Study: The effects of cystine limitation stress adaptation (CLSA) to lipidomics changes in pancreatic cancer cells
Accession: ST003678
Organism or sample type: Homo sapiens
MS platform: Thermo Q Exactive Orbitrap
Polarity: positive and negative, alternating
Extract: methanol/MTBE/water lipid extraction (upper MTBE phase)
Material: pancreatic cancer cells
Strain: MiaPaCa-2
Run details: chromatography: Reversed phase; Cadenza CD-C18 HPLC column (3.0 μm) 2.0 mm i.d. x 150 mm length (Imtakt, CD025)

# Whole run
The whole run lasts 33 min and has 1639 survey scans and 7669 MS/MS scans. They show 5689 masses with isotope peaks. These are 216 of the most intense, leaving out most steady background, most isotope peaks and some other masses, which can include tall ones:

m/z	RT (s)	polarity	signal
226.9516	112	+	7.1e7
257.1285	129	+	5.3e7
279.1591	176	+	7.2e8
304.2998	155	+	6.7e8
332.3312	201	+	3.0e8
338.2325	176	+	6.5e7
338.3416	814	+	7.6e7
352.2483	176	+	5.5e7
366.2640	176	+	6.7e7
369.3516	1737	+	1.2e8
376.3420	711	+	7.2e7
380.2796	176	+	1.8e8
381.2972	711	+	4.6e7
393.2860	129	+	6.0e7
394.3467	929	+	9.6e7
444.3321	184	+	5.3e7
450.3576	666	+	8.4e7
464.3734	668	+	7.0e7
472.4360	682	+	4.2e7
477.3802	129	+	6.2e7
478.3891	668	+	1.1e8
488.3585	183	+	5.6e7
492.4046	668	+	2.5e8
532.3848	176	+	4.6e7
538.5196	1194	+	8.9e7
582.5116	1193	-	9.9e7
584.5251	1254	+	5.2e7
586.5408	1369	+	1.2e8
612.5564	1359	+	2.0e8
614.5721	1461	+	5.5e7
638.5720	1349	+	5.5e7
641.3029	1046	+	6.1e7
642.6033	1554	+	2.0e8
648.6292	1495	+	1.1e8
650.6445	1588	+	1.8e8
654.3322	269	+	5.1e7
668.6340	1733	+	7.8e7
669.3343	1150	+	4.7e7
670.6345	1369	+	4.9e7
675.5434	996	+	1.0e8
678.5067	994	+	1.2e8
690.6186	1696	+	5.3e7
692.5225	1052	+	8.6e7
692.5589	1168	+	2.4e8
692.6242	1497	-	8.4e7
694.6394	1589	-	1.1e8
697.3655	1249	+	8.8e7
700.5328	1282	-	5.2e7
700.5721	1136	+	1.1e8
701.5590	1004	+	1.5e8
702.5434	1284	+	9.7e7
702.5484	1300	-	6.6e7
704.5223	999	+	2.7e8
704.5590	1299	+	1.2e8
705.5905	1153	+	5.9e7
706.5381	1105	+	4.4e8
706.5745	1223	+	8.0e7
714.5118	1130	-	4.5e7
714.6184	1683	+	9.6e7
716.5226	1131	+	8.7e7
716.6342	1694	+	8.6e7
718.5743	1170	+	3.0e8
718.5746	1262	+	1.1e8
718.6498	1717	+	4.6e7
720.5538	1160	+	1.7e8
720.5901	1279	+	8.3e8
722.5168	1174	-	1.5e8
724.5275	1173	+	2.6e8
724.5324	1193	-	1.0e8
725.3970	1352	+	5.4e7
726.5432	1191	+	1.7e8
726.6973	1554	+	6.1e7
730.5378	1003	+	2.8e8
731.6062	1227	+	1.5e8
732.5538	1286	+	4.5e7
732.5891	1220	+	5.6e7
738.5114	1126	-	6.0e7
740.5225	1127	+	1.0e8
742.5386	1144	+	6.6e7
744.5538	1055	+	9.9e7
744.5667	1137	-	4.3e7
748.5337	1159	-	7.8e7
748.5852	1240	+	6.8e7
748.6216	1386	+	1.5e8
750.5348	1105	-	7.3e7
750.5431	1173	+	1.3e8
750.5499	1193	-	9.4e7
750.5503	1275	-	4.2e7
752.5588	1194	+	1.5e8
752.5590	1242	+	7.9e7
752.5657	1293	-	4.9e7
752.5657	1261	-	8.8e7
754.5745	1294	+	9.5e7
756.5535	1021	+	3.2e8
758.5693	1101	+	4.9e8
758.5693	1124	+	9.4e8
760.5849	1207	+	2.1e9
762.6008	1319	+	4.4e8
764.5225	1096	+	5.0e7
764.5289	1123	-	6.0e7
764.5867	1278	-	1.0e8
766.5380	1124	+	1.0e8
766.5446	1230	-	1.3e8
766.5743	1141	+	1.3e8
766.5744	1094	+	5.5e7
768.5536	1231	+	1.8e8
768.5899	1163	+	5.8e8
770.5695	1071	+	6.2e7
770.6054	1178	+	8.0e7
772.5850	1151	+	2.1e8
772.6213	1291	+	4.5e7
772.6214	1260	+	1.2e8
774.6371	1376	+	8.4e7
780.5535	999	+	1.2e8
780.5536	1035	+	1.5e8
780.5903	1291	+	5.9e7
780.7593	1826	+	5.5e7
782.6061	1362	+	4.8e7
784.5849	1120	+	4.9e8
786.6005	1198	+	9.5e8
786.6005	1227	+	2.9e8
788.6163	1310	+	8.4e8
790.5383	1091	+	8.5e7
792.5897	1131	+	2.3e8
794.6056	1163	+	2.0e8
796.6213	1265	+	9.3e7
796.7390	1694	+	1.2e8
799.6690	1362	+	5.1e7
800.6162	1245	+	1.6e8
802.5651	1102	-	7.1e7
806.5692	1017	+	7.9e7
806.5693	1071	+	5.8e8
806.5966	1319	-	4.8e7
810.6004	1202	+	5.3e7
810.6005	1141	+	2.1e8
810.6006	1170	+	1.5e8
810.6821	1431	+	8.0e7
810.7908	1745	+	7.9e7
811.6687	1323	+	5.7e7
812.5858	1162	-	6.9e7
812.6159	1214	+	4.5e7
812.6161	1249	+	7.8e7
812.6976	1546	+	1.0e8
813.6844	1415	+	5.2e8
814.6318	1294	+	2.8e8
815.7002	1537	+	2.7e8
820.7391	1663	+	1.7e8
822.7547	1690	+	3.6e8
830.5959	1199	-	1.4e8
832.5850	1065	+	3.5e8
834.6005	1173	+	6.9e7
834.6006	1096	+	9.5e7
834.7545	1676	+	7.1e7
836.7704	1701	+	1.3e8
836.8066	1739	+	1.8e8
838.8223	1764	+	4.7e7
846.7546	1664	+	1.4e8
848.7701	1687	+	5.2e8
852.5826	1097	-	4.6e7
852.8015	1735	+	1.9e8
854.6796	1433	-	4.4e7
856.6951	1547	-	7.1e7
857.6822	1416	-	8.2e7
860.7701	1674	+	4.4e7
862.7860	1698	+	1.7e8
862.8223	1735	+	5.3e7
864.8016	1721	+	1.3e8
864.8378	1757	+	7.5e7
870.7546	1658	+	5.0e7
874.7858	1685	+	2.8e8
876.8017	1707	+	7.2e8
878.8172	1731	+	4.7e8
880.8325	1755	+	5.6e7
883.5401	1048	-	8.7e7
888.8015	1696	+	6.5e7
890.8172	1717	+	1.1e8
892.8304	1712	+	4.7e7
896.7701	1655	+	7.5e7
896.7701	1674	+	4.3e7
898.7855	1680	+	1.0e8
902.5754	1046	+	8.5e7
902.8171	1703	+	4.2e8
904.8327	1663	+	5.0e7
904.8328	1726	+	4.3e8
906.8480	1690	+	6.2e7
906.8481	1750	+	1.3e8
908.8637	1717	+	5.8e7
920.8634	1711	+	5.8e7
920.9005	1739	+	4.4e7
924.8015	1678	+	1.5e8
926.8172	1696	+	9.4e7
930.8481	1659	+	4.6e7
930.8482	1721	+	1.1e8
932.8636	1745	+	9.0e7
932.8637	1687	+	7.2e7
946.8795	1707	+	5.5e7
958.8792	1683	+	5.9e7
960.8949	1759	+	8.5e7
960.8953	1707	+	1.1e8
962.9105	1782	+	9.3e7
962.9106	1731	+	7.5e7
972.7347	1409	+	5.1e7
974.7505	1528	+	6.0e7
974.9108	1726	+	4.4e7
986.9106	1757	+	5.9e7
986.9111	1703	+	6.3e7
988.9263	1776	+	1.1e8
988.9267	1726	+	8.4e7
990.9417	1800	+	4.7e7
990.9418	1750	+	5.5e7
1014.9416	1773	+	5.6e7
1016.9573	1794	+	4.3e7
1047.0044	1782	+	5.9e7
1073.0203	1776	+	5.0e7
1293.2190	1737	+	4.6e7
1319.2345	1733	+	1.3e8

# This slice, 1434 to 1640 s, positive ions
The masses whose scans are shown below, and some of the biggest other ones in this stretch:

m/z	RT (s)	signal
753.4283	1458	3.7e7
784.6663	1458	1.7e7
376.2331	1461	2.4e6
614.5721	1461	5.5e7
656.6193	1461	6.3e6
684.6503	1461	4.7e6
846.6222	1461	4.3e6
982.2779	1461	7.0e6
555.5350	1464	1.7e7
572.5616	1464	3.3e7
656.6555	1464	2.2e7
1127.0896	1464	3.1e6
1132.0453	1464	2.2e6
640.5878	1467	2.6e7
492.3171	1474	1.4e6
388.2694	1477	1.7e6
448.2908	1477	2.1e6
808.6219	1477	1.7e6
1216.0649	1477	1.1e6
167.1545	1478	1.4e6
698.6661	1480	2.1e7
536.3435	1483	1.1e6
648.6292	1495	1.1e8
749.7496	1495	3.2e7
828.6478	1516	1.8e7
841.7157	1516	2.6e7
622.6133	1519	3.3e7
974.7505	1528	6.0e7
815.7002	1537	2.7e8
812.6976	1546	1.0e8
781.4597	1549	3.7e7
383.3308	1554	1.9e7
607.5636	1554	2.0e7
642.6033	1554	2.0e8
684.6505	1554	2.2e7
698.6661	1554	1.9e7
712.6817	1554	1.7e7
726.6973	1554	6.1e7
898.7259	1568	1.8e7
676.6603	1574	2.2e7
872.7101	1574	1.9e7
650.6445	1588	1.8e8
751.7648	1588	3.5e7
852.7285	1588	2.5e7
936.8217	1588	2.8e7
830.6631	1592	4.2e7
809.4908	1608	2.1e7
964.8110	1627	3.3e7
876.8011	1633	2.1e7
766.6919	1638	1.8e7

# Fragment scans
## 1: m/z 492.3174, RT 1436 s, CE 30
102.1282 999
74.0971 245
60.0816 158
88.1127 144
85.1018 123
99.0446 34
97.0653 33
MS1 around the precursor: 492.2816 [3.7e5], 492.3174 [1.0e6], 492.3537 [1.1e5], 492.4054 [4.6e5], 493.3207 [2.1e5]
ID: Tentative formulas, best first: C24H46NO9+, score 0.88. Small ions: 102.1282 C6H16N+, 88.1127 C5H14N+, 85.1018 C6H13+, 74.0971 C4H12N+, 60.0816 C3H10N+.

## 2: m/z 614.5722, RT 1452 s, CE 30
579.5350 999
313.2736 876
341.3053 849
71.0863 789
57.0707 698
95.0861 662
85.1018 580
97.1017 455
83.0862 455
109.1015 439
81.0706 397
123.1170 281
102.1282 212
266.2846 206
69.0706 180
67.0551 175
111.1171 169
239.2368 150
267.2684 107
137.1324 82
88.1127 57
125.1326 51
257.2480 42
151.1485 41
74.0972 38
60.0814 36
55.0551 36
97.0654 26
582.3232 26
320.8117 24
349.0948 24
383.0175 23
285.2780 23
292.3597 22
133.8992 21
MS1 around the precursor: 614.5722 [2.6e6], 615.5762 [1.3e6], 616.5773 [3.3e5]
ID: Composition C37H76NO5+; not identified further.
Fragment ions: 57.0707 = C4H9+ | 67.0551 = C5H7+ | 69.0706 = C5H9+ | 71.0863 = C5H11+ | 81.0706 = C6H9+ | 83.0862 = C6H11+ | 85.1018 = C6H13+ | 95.0861 = C7H11+ | 97.1017 = C7H13+ | 109.1015 = C8H13+ | 111.1171 = C8H15+ | 123.1170 = C9H15+ | 125.1326 = C9H17+ | 137.1324 = C10H17+ | 151.1485 = C11H19+ | 239.2368 = C16H31O+ | 257.2480 = C16H33O2+ | 266.2846 = C18H36N+ | 267.2684 = C18H35O+ | 313.2736 = C19H37O3+ | 341.3053 = C21H41O3+ | 579.5350 = C37H71O4+ loss of H2O + NH3

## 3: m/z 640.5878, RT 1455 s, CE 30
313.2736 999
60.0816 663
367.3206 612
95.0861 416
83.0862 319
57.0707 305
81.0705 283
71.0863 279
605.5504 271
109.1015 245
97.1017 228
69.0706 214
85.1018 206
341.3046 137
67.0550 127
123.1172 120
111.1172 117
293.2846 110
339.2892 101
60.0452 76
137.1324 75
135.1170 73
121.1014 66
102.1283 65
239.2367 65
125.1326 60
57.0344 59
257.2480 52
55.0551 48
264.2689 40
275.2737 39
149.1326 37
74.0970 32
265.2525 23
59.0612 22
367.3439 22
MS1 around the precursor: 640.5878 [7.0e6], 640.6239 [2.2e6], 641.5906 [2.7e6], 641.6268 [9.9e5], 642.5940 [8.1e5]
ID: Composition C39H78NO5+; not identified further.
Fragment ions: 55.0551 = C4H7+ | 57.0344 = C3H5O+ | 57.0707 = C4H9+ | 67.0550 = C5H7+ | 69.0706 = C5H9+ | 71.0863 = C5H11+ | 81.0705 = C6H9+ | 83.0862 = C6H11+ | 85.1018 = C6H13+ | 95.0861 = C7H11+ | 97.1017 = C7H13+ | 109.1015 = C8H13+ | 111.1172 = C8H15+ | 121.1014 = C9H13+ | 123.1172 = C9H15+ | 125.1326 = C9H17+ | 135.1170 = C10H15+ | 137.1324 = C10H17+ | 239.2367 = C16H31O+ | 257.2480 = C16H33O2+ | 264.2689 = C18H34N+ | 293.2846 = C20H37O+ | 313.2736 = C19H37O3+ | 339.2892 = C21H39O3+ | 341.3046 = C21H41O3+ | 367.3206 = C23H43O3+ | 605.5504 = C39H73O4+ loss of H2O + NH3

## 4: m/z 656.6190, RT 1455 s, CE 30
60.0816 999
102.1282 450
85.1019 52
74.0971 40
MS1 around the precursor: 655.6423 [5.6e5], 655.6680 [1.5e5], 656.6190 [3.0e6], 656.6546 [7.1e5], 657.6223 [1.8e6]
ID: Formula only (level 4): ion C40H82NO5+; adduct uncertain.
Fragment ions: 85.1019 = C6H13+

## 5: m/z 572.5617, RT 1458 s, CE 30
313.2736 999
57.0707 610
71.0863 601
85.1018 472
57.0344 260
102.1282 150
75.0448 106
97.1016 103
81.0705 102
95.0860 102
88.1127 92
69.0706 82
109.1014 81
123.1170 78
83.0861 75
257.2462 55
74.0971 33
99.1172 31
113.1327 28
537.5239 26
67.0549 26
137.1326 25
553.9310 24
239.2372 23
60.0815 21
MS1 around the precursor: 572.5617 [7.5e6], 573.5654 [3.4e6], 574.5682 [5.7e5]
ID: Likely formula C35H70O4 ([M+NH4]+, ion C35H74NO4+).
Fragment ions: 57.0344 = C3H5O+ | 57.0707 = C4H9+ | 69.0706 = C5H9+ | 71.0863 = C5H11+ | 75.0448 = C3H7O2+ | 81.0705 = C6H9+ | 83.0861 = C6H11+ | 85.1018 = C6H13+ | 95.0860 = C7H11+ | 97.1016 = C7H13+ | 109.1014 = C8H13+ | 123.1170 = C9H15+ | 313.2736 = C19H37O3+

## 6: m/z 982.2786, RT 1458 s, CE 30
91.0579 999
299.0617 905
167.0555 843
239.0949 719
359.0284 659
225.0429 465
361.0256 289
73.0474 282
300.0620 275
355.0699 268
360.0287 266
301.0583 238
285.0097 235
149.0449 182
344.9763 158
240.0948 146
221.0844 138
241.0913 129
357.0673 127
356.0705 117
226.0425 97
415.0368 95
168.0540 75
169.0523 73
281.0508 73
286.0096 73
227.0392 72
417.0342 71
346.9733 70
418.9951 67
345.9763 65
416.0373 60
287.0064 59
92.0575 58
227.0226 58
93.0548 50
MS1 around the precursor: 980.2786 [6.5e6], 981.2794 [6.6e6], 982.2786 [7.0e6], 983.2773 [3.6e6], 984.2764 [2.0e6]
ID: Likely siloxane background ion.

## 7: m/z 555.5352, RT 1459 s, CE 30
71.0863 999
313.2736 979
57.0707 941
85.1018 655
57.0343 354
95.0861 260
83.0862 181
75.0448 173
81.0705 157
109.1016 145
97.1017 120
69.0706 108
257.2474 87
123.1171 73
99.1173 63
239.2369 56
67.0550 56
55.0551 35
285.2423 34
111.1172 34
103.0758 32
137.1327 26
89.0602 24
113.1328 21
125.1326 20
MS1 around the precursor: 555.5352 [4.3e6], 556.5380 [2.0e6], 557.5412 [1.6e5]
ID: Comes out with scan 5, and together they fit one molecule, C35H70O4, as [M+NH4]+ there and [M+H]+ here. The ion is then C35H71O4+.
Fragment ions: 57.0343 = C3H5O+ | 57.0707 = C4H9+ | 67.0550 = C5H7+ | 69.0706 = C5H9+ | 71.0863 = C5H11+ | 75.0448 = C3H7O2+ | 81.0705 = C6H9+ | 83.0862 = C6H11+ | 85.1018 = C6H13+ | 95.0861 = C7H11+ | 97.1017 = C7H13+ | 99.1173 = C7H15+ | 109.1016 = C8H13+ | 123.1171 = C9H15+ | 239.2369 = C16H31O+ | 257.2474 = C16H33O2+ | 313.2736 = C19H37O3+

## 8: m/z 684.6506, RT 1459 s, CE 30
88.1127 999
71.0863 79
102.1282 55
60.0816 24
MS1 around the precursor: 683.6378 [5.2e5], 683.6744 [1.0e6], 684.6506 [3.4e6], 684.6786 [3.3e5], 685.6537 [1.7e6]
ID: Composition C42H86NO5+; not identified further.
Fragment ions: 71.0863 = C5H11+

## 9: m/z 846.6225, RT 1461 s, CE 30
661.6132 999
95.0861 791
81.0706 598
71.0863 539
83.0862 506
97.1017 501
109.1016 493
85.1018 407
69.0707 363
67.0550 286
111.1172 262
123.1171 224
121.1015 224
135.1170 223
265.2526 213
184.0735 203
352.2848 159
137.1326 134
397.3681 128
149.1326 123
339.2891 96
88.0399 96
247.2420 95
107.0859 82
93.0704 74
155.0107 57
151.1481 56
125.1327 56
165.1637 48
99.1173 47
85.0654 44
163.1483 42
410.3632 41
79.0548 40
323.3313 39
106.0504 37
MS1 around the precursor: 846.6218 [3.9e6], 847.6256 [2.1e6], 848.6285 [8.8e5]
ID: PS 40:1, C46H88NO10P, [M+H]+; phosphatidylserine by its class-specific fragments.
Fragment ions: 67.0550 = C5H7+ | 69.0707 = C5H9+ | 71.0863 = C5H11+ | 79.0548 = C6H7+ | 81.0706 = C6H9+ | 83.0862 = C6H11+ | 85.0654 = C5H9O+ | 85.1018 = C6H13+ | 88.0399 = C3H6NO2+ | 93.0704 = C7H9+ | 95.0861 = C7H11+ | 97.1017 = C7H13+ | 99.1173 = C7H15+ | 107.0859 = C8H11+ | 109.1016 = C8H13+ | 111.1172 = C8H15+ | 121.1015 = C9H13+ | 123.1171 = C9H15+ | 125.1327 = C9H17+ | 135.1170 = C10H15+ | 137.1326 = C10H17+ | 149.1326 = C11H17+ | 151.1481 = C11H19+ | 155.0107 = C3H8O5P+ | 163.1483 = C12H19+ | 165.1637 = C12H21+ | 247.2420 = C18H31+ | 265.2526 = C18H33O+ | 339.2891 = C21H39O3+ | 352.2848 = C21H38NO3+ | 397.3681 = C25H49O3+ | 410.3632 = C25H48NO3+ | 661.6132 = C43H81O4+

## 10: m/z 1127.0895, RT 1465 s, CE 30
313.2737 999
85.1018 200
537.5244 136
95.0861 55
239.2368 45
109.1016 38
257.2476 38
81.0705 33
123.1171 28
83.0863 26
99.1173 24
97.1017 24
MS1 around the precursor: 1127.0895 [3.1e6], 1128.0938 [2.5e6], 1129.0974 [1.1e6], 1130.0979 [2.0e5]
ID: Appears at about the same time as scan 5, and together they fit one molecule, C35H70O4, as [M+NH4]+ there and [2M+NH4]+ here. Probably MG 32:0, C35H70O4, as [2M+NH4]+. Another ion of the same compound would help confirm this.
Fragment ions: 85.1018 = C6H13+ | 95.0861 = C7H11+ | 239.2368 = C16H31O+ | 313.2737 = C19H37O3+

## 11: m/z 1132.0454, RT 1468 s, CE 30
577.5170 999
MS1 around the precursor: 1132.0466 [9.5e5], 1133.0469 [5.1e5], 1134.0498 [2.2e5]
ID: Elutes with scan 10, and together they fit one molecule, C35H70O4, as [2M+NH4]+ there and [2M+Na]+ here. The ion is then C70H140NaO8+.

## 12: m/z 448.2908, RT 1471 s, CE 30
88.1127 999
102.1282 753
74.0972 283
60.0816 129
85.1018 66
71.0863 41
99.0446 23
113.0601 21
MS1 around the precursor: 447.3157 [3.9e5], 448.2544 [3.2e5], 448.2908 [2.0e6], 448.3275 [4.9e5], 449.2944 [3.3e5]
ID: Tentative formulas, best first: C22H42NO8+, score 0.87. Under C22H42NO8+: fragment formulas: 85.1018 C6H13+, 71.0863 C5H11+.

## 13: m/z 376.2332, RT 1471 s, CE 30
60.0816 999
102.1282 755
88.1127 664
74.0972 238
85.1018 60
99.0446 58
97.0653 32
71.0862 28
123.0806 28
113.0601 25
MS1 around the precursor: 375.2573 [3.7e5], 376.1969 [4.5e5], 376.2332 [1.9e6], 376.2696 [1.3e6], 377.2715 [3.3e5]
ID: Best ion formula, uncertain: C18H34NO7+. The call may need more than this one scan.
Fragment ions: 85.1018 = C6H13+ | 99.0446 = C5H7O2+

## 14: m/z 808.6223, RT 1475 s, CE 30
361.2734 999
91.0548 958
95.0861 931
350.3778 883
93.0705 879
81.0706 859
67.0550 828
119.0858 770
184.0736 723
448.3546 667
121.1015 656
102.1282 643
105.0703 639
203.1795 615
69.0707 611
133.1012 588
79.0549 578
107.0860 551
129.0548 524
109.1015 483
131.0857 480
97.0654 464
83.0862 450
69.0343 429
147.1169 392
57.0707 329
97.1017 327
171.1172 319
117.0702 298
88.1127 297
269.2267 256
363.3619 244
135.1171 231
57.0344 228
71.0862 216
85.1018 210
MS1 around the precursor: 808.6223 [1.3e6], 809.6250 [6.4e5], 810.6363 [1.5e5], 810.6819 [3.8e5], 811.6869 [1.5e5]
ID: Best ion formula, uncertain: C47H87NO7P+. Class: Glycerophospholipids.
Fragment ions: 57.0344 = C3H5O+ | 57.0707 = C4H9+ | 67.0550 = C5H7+ | 69.0343 = C4H5O+ | 69.0707 = C5H9+ | 71.0862 = C5H11+ | 79.0549 = C6H7+ | 81.0706 = C6H9+ | 83.0862 = C6H11+ | 85.1018 = C6H13+ | 88.1127 = C5H14N+ | 91.0548 = C7H7+ | 93.0705 = C7H9+ | 95.0861 = C7H11+ | 97.0654 = C6H9O+ | 97.1017 = C7H13+ | 102.1282 = C6H16N+ | 105.0703 = C8H9+ | 107.0860 = C8H11+ | 109.1015 = C8H13+ | 117.0702 = C9H9+ | 119.0858 = C9H11+ | 121.1015 = C9H13+ | 129.0548 = C6H9O3+ | 131.0857 = C10H11+ | 133.1012 = C10H13+ | 135.1171 = C10H15+ | 147.1169 = C11H15+ | 171.1172 = C13H15+ | 184.0736 = C5H15NO4P+ | 203.1795 = C15H23+ | 269.2267 = C20H29+ | 350.3778 = C24H48N+ | 361.2734 = C23H37O3+ | 363.3619 = C25H47O+ | 448.3546 = C24H51NO4P+

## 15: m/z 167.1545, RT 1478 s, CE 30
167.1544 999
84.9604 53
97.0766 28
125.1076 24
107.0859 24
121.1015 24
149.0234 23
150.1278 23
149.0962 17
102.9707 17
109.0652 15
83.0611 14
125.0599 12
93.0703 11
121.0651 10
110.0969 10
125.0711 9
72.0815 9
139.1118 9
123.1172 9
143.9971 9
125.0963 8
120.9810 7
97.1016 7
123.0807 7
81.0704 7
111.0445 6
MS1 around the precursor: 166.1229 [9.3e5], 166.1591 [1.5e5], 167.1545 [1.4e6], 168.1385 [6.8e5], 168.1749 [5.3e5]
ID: Best ion formula, uncertain: C10H19N2+.

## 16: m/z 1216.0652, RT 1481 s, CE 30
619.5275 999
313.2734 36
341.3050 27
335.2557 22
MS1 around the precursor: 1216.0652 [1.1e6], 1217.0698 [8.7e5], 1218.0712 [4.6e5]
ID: Composition C74H144NaO10+; not identified further. Another ion of the same compound would help confirm this. Some main peaks are unassigned, so the spectrum may be mixed.

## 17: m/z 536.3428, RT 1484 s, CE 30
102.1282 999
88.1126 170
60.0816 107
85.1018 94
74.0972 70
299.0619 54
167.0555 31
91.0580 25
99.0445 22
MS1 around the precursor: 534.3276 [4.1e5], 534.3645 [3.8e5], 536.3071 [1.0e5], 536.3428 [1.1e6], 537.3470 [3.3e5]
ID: Tentative formulas, best first: C26H50NO10+, score 0.89. Small ions: 102.1282 C6H16N+, 88.1126 C5H14N+, 85.1018 C6H13+, 74.0972 C4H12N+, 60.0816 C3H10N+.

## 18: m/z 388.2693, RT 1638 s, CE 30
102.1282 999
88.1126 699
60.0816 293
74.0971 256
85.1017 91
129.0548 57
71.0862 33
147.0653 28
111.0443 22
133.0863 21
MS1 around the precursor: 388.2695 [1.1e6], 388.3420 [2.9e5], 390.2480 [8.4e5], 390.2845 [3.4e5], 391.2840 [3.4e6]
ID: Best ion formula, uncertain: C20H38NO6+.
Fragment ions: 85.1017 = C6H13+ | 129.0548 = C6H9O3+

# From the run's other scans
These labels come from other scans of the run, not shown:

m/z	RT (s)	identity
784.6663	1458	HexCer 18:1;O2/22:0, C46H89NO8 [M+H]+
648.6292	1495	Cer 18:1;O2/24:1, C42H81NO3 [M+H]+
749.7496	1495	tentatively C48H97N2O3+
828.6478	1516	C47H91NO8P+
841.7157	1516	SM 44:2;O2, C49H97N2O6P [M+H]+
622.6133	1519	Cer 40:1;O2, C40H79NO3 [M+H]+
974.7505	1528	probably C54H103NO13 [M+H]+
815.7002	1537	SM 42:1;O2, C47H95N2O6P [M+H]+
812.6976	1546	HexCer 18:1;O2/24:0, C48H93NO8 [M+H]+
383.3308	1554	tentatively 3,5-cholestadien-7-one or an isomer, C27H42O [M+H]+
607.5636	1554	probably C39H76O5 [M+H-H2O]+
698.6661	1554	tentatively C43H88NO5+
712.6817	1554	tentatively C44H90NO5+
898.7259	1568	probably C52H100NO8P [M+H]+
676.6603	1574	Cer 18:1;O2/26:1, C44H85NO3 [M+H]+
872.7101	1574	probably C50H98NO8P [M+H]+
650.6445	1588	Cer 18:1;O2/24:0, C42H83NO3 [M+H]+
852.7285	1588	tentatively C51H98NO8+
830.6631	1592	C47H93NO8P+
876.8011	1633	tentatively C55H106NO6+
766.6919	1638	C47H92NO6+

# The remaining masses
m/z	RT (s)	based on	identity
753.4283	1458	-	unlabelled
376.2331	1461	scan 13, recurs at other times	tentatively C18H34NO7+ (perhaps background, or a peak's tail)
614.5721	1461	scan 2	C37H76NO5+
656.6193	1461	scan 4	C40H82NO5+
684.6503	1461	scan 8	C42H86NO5+
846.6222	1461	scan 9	PS 40:1, C46H88NO10P [M+H]+
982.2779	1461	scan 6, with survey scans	probably an isotope peak of 980.2784
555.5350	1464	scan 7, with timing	probably [M+H]+ of the molecule that gives 1127.0896 (likely MG 32:0)
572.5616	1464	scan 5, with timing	probably [M+NH4]+ of the molecule that gives 1127.0896 (likely MG 32:0)
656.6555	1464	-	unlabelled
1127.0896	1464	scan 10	likely MG 32:0, C35H70O4 [2M+NH4]+
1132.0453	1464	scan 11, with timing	probably [2M+Na]+ of the molecule that gives 1127.0896 (likely MG 32:0)
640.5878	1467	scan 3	C39H78NO5+
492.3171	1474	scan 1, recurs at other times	unlabelled (perhaps background, or a peak's tail)
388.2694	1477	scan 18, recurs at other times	tentatively C20H38NO6+ (perhaps background, or a peak's tail)
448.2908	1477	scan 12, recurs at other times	unlabelled (perhaps background, or a peak's tail)
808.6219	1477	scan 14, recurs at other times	tentatively C47H87NO7P+ (perhaps background, or a peak's tail)
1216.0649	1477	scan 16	probably C74H144NaO10+ (the spectrum may be mixed)
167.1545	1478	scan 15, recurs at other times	tentatively C10H19N2+ (perhaps background, or a peak's tail)
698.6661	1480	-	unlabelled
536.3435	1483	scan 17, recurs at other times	unlabelled (perhaps background, or a peak's tail)
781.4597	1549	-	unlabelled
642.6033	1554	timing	probably [M+NH4]+ of the molecule that gives 607.5636 (C39H76O5)
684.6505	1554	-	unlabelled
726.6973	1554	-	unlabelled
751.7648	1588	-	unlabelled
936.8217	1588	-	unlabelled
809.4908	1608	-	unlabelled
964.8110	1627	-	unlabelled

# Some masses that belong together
- At 1464 s, 4 masses probably come from one molecule, likely MG 32:0 (C35H70O4): 1127.0896 [2M+NH4]+, 555.5350 [M+H]+, 572.5616 [M+NH4]+ and 1132.0453 [2M+Na]+.
- At 1554 s, 2 masses probably come from one molecule, C39H76O5: 607.5636 [M+H-H2O]+ and 642.6033 [M+NH4]+.